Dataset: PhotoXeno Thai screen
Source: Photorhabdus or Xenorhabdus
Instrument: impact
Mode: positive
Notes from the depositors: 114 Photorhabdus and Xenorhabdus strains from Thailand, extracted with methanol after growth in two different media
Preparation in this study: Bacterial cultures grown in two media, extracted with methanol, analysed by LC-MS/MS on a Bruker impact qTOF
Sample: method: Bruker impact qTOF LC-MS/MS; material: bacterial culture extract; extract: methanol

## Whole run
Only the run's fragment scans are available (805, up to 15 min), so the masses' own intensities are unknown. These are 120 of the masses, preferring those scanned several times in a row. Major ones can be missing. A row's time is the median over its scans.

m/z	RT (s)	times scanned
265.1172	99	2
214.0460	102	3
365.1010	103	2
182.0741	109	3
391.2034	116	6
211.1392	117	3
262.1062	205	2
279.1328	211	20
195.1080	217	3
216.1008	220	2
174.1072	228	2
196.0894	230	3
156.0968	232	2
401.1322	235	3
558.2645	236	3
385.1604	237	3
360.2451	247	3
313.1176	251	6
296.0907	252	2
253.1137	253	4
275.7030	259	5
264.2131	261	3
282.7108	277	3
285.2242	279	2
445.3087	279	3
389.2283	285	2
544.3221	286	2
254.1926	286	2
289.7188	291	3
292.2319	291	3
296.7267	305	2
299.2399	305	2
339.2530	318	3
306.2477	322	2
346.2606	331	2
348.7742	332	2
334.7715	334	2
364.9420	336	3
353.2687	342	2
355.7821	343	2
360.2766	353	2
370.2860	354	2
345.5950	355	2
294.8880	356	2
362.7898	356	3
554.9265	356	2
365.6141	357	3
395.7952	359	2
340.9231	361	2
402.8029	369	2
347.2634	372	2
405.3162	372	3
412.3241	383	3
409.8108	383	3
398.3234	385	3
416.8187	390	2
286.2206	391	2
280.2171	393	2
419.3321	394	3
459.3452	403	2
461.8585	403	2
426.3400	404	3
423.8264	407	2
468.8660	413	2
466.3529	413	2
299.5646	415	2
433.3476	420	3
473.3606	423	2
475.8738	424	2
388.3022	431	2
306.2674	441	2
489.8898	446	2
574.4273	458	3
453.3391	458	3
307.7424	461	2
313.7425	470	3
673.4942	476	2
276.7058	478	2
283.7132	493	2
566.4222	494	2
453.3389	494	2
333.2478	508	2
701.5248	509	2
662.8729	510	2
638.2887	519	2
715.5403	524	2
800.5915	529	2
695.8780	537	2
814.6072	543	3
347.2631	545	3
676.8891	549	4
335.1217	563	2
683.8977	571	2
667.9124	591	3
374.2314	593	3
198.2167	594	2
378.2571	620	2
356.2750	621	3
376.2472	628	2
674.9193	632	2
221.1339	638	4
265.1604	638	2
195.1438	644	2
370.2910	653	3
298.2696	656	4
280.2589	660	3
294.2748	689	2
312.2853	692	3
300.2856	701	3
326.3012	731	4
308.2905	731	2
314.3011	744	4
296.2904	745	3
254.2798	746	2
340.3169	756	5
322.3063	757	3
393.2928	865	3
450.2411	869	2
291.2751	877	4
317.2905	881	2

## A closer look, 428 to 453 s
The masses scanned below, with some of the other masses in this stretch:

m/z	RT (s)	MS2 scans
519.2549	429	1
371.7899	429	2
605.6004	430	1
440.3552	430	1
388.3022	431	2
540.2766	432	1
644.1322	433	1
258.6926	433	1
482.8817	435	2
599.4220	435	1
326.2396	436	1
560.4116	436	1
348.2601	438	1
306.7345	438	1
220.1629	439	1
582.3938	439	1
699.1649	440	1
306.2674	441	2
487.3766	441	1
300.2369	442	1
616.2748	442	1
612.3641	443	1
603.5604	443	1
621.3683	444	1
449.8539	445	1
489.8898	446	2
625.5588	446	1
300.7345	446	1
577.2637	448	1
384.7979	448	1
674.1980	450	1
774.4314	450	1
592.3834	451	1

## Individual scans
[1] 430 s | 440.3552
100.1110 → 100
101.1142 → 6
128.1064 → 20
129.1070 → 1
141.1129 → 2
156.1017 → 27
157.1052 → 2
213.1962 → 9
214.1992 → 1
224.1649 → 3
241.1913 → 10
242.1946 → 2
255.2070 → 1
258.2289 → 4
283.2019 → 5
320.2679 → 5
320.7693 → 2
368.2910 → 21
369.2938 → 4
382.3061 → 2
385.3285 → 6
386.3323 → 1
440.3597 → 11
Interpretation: Small ions: 100.1110 C6H14N+. Formula: undetermined. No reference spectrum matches.

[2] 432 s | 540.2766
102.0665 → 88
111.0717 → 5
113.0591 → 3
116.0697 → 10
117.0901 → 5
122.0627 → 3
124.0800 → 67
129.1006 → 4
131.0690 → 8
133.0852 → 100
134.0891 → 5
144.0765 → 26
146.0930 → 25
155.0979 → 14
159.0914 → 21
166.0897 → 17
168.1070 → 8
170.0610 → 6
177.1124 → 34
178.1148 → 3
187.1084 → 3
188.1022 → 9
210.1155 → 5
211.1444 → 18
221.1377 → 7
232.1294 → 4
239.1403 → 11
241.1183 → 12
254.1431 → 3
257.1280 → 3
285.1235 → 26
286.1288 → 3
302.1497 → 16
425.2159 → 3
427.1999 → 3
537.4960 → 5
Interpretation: Best ion formula, uncertain: C28H38N5O6+. A better scan would help confirm this. (p = 0.73).
Peak formulas, by exact mass: 102.0665 = C3H8N3O+; 116.0697 = C5H10NO2+; 117.0901 = C6H13O2+; 131.0690 = C6H11O3+; 144.0765 = C5H10N3O2+; 159.0914 = C10H11N2+; 170.0610 = C11H8NO+; 188.1022 = C7H14N3O3+

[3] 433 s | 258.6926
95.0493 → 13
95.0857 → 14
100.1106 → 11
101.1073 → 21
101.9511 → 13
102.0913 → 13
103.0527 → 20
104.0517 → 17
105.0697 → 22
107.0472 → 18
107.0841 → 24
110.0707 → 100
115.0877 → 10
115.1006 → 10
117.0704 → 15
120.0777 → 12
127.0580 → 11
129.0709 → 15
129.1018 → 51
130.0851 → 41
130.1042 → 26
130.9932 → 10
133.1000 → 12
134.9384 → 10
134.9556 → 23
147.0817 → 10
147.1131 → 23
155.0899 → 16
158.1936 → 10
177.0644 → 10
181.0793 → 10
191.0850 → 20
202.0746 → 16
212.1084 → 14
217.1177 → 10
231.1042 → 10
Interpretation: Formula: undetermined. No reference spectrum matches.

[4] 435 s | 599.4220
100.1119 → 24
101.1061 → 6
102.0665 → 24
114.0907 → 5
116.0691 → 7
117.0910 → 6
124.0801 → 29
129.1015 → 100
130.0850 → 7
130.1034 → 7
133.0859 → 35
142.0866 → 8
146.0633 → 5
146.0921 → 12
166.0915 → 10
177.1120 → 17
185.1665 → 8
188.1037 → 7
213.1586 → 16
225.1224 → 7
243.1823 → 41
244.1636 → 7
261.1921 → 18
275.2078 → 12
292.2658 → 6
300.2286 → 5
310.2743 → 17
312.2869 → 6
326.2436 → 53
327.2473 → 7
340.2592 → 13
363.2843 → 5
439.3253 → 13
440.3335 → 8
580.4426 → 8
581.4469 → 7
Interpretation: C33H55N6O4+; most likely C33H54N6O4 as [M+H]+. No structure assigned. (p = 0.90). Likely class: Carboxylic acids and derivatives. A better scan would help confirm this.
Peak formulas, by exact mass: 100.1119 = C6H14N+; 101.1061 = C5H13N2+; 102.0665 = C3H8N3O+; 114.0907 = C6H12NO+; 116.0691 = C5H10NO2+; 117.0910 = C6H13O2+; 130.0850 = C6H12NO2+; 142.0866 = C7H12NO2+; 146.0921 = C5H12N3O2+; 213.1586 = C11H21N2O2+; 225.1224 = C11H17N2O3+; 244.1636 = C11H22N3O3+; 292.2658 = C13H34N5O2+; 310.2743 = C19H36NO2+; 312.2869 = C19H38NO2+
Ranked candidates for C33H54N6O4 [M+H]+: Rhabdopeptide I, CNC(C(=O)NC(C(=O)N(C)C(C(=O)N(C)C(C(=O)NCCc1c[nH]c2ccccc12)C(C)C)C(C)C)C(C)C)C(C)C: 43%; none of these: 57%

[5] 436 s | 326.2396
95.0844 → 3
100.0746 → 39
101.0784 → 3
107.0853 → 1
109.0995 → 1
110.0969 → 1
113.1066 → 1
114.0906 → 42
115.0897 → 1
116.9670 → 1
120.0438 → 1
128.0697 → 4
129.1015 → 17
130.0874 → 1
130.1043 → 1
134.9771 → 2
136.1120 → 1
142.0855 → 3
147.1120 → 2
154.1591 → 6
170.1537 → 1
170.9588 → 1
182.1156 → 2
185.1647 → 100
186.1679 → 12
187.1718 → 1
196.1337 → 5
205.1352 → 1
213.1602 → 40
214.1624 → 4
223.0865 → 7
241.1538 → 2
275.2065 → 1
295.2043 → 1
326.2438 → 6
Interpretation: Best ion formula, uncertain: C17H32N3O3+. Possibly formed in the source. (p = 0.88).
Peak formulas, by exact mass: 100.0746 = C5H10NO+; 114.0906 = C6H12NO+; 128.0697 = C6H10NO2+ (C11H22N2O lost); 154.1591 = C10H20N+ (C7H12N2O3 lost); 185.1647 = C10H21N2O+ (C7H11NO2 lost); 196.1337 = C11H18NO2+ (C6H14N2O lost); 326.2438 = precursor

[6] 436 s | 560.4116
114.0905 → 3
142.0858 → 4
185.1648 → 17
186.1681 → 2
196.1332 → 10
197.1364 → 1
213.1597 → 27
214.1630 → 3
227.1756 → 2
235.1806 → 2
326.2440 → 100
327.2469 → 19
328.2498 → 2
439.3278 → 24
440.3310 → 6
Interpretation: [M+H]+ of C31H53N5O4; a weak lead is CNC(C(=O)NC(C(=O)N(C)C(C(=O)N(C)C(C(=O)NCCc1ccccc1)C(C)C)C(C)C)C(C)C)C(C)C or something close to it. (p = 0.55). Likely class: Carboxylic acids and derivatives.
Peak formulas, by exact mass: 185.1648 = C10H21N2O+; 196.1332 = C11H18NO2+; 213.1597 = C11H21N2O2+

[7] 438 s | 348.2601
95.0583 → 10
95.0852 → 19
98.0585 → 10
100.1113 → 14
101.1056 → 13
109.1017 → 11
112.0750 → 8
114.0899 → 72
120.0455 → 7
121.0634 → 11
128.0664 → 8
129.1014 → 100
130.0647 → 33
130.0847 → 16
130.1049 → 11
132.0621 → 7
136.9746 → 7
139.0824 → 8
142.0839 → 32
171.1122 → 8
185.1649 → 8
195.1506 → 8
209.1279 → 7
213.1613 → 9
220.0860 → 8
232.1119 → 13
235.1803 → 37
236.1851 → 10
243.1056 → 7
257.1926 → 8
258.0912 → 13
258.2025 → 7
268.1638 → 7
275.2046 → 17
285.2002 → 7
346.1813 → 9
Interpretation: Small ions: 109.1017 C8H13+, 101.1056 C5H13N2+, 100.1113 C6H14N+. Formula: undetermined. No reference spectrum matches.

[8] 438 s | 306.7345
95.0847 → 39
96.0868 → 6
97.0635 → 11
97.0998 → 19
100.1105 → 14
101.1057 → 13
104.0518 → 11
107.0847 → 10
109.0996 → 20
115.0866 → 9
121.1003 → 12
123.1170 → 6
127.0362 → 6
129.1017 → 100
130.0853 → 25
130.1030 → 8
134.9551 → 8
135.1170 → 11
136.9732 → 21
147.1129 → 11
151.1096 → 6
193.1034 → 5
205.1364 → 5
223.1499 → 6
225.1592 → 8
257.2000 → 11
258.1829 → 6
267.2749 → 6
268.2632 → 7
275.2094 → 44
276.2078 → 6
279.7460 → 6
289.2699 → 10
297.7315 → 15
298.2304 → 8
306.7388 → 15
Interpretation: Small ions: 101.1057 C5H13N2+, 100.1105 C6H14N+, 97.0998 C7H13+. Formula: undetermined. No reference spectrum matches.

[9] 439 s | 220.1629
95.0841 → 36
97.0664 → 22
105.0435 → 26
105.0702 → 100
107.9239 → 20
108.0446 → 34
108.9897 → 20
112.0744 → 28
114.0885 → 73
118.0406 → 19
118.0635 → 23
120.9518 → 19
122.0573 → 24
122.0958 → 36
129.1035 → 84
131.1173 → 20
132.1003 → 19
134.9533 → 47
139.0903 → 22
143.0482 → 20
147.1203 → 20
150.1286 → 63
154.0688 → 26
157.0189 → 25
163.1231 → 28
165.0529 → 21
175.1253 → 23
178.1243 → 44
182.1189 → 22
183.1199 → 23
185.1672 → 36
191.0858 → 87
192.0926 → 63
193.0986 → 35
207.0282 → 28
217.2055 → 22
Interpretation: Formula: undetermined. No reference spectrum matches.

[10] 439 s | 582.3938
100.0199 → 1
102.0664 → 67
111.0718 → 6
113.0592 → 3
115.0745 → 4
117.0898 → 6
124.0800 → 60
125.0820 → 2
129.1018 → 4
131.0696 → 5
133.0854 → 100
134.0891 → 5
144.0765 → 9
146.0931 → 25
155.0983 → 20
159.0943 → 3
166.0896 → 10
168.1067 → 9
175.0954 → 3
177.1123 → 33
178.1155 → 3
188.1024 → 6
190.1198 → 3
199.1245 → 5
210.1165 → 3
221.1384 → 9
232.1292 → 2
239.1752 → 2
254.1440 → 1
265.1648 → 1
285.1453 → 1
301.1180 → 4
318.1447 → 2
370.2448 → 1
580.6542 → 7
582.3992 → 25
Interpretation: Comes out with scan 6, and together they fit one molecule, C31H53N5O4, as [M+H]+ there and [M+Na]+ here. [M+Na]+ of C31H53N5O4; a weak lead is CNC(C(=O)NC(C(=O)N(C)C(C(=O)N(C)C(C(=O)NCCc1ccccc1)C(C)C)C(C)C)C(C)C)C(C)C or something close to it. (p = 0.50). Likely class: Carboxylic acids and derivatives. This ion alone may not settle the call.
Peak formulas, by exact mass: 102.0664 = C3H8N3O+; 115.0745 = C6H11O2+; 117.0898 = C6H13O2+; 131.0696 = C6H11O3+; 582.3992 = precursor

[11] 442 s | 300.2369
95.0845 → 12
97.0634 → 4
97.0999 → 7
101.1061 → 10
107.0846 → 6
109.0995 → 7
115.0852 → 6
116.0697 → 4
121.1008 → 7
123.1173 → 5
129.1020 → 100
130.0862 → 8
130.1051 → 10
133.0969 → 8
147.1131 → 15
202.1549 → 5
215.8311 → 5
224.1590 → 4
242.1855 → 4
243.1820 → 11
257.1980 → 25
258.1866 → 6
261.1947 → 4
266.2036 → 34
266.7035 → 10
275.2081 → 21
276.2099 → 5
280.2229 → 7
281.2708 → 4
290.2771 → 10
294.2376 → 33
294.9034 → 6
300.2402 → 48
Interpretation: Small ions: 115.0852 C5H11N2O+, 101.1061 C5H13N2+, 97.0999 C7H13+. Formula: undetermined. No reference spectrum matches.

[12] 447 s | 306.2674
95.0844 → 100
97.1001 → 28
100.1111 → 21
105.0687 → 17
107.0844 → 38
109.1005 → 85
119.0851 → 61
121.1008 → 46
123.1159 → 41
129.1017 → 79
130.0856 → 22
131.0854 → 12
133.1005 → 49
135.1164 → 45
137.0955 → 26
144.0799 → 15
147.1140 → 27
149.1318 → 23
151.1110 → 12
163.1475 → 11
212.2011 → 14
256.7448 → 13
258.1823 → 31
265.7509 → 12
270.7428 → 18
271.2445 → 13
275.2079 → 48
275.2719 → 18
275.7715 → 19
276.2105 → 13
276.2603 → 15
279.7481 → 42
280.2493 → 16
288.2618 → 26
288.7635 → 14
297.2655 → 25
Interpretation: Small ions: 100.1111 C6H14N+, 97.1001 C7H13+. Formula: undetermined. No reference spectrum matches.

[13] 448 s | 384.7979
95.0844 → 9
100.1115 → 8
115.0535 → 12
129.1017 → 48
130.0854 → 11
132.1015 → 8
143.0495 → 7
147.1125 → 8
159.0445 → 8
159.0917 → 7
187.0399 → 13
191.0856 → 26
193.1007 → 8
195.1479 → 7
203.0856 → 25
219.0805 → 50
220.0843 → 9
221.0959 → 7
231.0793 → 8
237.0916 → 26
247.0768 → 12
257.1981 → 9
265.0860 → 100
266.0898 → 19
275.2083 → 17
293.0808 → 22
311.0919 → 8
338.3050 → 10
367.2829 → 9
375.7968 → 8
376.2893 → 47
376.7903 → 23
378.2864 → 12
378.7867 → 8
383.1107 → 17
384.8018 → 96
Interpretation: Small ions: 100.1115 C6H14N+. Formula: undetermined. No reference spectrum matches.

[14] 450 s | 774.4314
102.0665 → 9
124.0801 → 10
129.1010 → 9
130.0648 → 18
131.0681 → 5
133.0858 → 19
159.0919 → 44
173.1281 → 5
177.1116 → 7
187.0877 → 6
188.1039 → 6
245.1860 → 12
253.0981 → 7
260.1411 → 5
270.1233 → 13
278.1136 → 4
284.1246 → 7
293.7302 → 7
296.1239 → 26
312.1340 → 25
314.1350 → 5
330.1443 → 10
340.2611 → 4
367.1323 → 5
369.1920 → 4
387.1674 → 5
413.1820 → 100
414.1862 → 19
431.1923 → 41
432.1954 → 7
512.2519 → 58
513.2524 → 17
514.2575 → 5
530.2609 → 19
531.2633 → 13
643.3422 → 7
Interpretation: C38H60N7O10+; most likely C38H59N7O10 as [M+H]+. No structure assigned. (p = 0.78).
Peak formulas, by exact mass: 102.0665 = C3H8N3O+; 130.0648 = C9H8N+; 159.0919 = C10H11N2+; 173.1281 = C8H17N2O2+; 187.0877 = C11H11N2O+; 260.1411 = C19H18N+; 530.2609 = C26H36N5O7+

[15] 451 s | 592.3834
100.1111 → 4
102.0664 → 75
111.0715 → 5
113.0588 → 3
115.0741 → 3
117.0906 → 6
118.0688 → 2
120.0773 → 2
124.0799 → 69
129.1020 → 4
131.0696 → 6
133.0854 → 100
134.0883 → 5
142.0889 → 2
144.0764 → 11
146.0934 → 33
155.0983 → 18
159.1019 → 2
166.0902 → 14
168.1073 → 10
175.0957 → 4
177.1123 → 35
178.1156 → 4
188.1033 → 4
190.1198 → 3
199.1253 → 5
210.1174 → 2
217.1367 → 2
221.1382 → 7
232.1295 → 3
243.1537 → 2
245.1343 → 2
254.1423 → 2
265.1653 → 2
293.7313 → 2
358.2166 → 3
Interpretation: C31H54N5O4S+; most likely C31H53N5O4S as [M+H]+. No structure assigned. (p = 0.85). Likely class: Carboxylic acids and derivatives. A better scan would help confirm this.
Peak formulas, by exact mass: 102.0664 = C3H8N3O+; 117.0906 = C6H13O2+; 131.0696 = C6H11O3+; 144.0764 = C5H10N3O2+; 166.0902 = C6H16NO2S+; 199.1253 = C10H19N2S+

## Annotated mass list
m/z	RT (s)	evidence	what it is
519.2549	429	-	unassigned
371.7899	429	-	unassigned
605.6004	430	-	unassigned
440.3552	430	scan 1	unassigned
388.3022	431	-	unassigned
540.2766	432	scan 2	tentatively C28H38N5O6+
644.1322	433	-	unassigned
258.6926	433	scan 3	unassigned
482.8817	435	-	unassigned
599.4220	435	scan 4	probably C33H54N6O4 [M+H]+
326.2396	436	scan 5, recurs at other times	tentatively C17H32N3O3+ (perhaps background, or a peak's tail)
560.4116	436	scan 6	tentatively CNC(C(=O)NC(C(=O)N(C)C(C(=O)N(C)C(C(=O)NCCc1ccccc1)C(C)C)C(C)C)C(C)C)C(C)C or an isomer, C31H53N5O4 [M+H]+
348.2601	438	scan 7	unassigned
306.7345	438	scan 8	unassigned
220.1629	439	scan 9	unassigned
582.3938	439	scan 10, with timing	probably [M+Na]+ of the molecule that gives 560.4116 (C31H53N5O4)
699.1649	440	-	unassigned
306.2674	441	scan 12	unassigned
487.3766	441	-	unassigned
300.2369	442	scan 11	unassigned
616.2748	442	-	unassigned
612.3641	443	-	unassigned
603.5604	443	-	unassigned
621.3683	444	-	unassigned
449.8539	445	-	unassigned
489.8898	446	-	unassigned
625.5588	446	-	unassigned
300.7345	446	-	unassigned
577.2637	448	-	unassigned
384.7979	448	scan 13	unassigned
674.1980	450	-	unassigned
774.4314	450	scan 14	probably C38H59N7O10 [M+H]+
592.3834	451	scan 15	probably C31H53N5O4S [M+H]+

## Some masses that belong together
- At 436 s, 2 masses probably come from one molecule, tentatively CNC(C(=O)NC(C(=O)N(C)C(C(=O)N(C)C(C(=O)NCCc1ccccc1)C(C)C)C(C)C)C(C)C)C(C)C or an isomer (C31H53N5O4): 560.4116 [M+H]+ and 582.3938 [M+Na]+.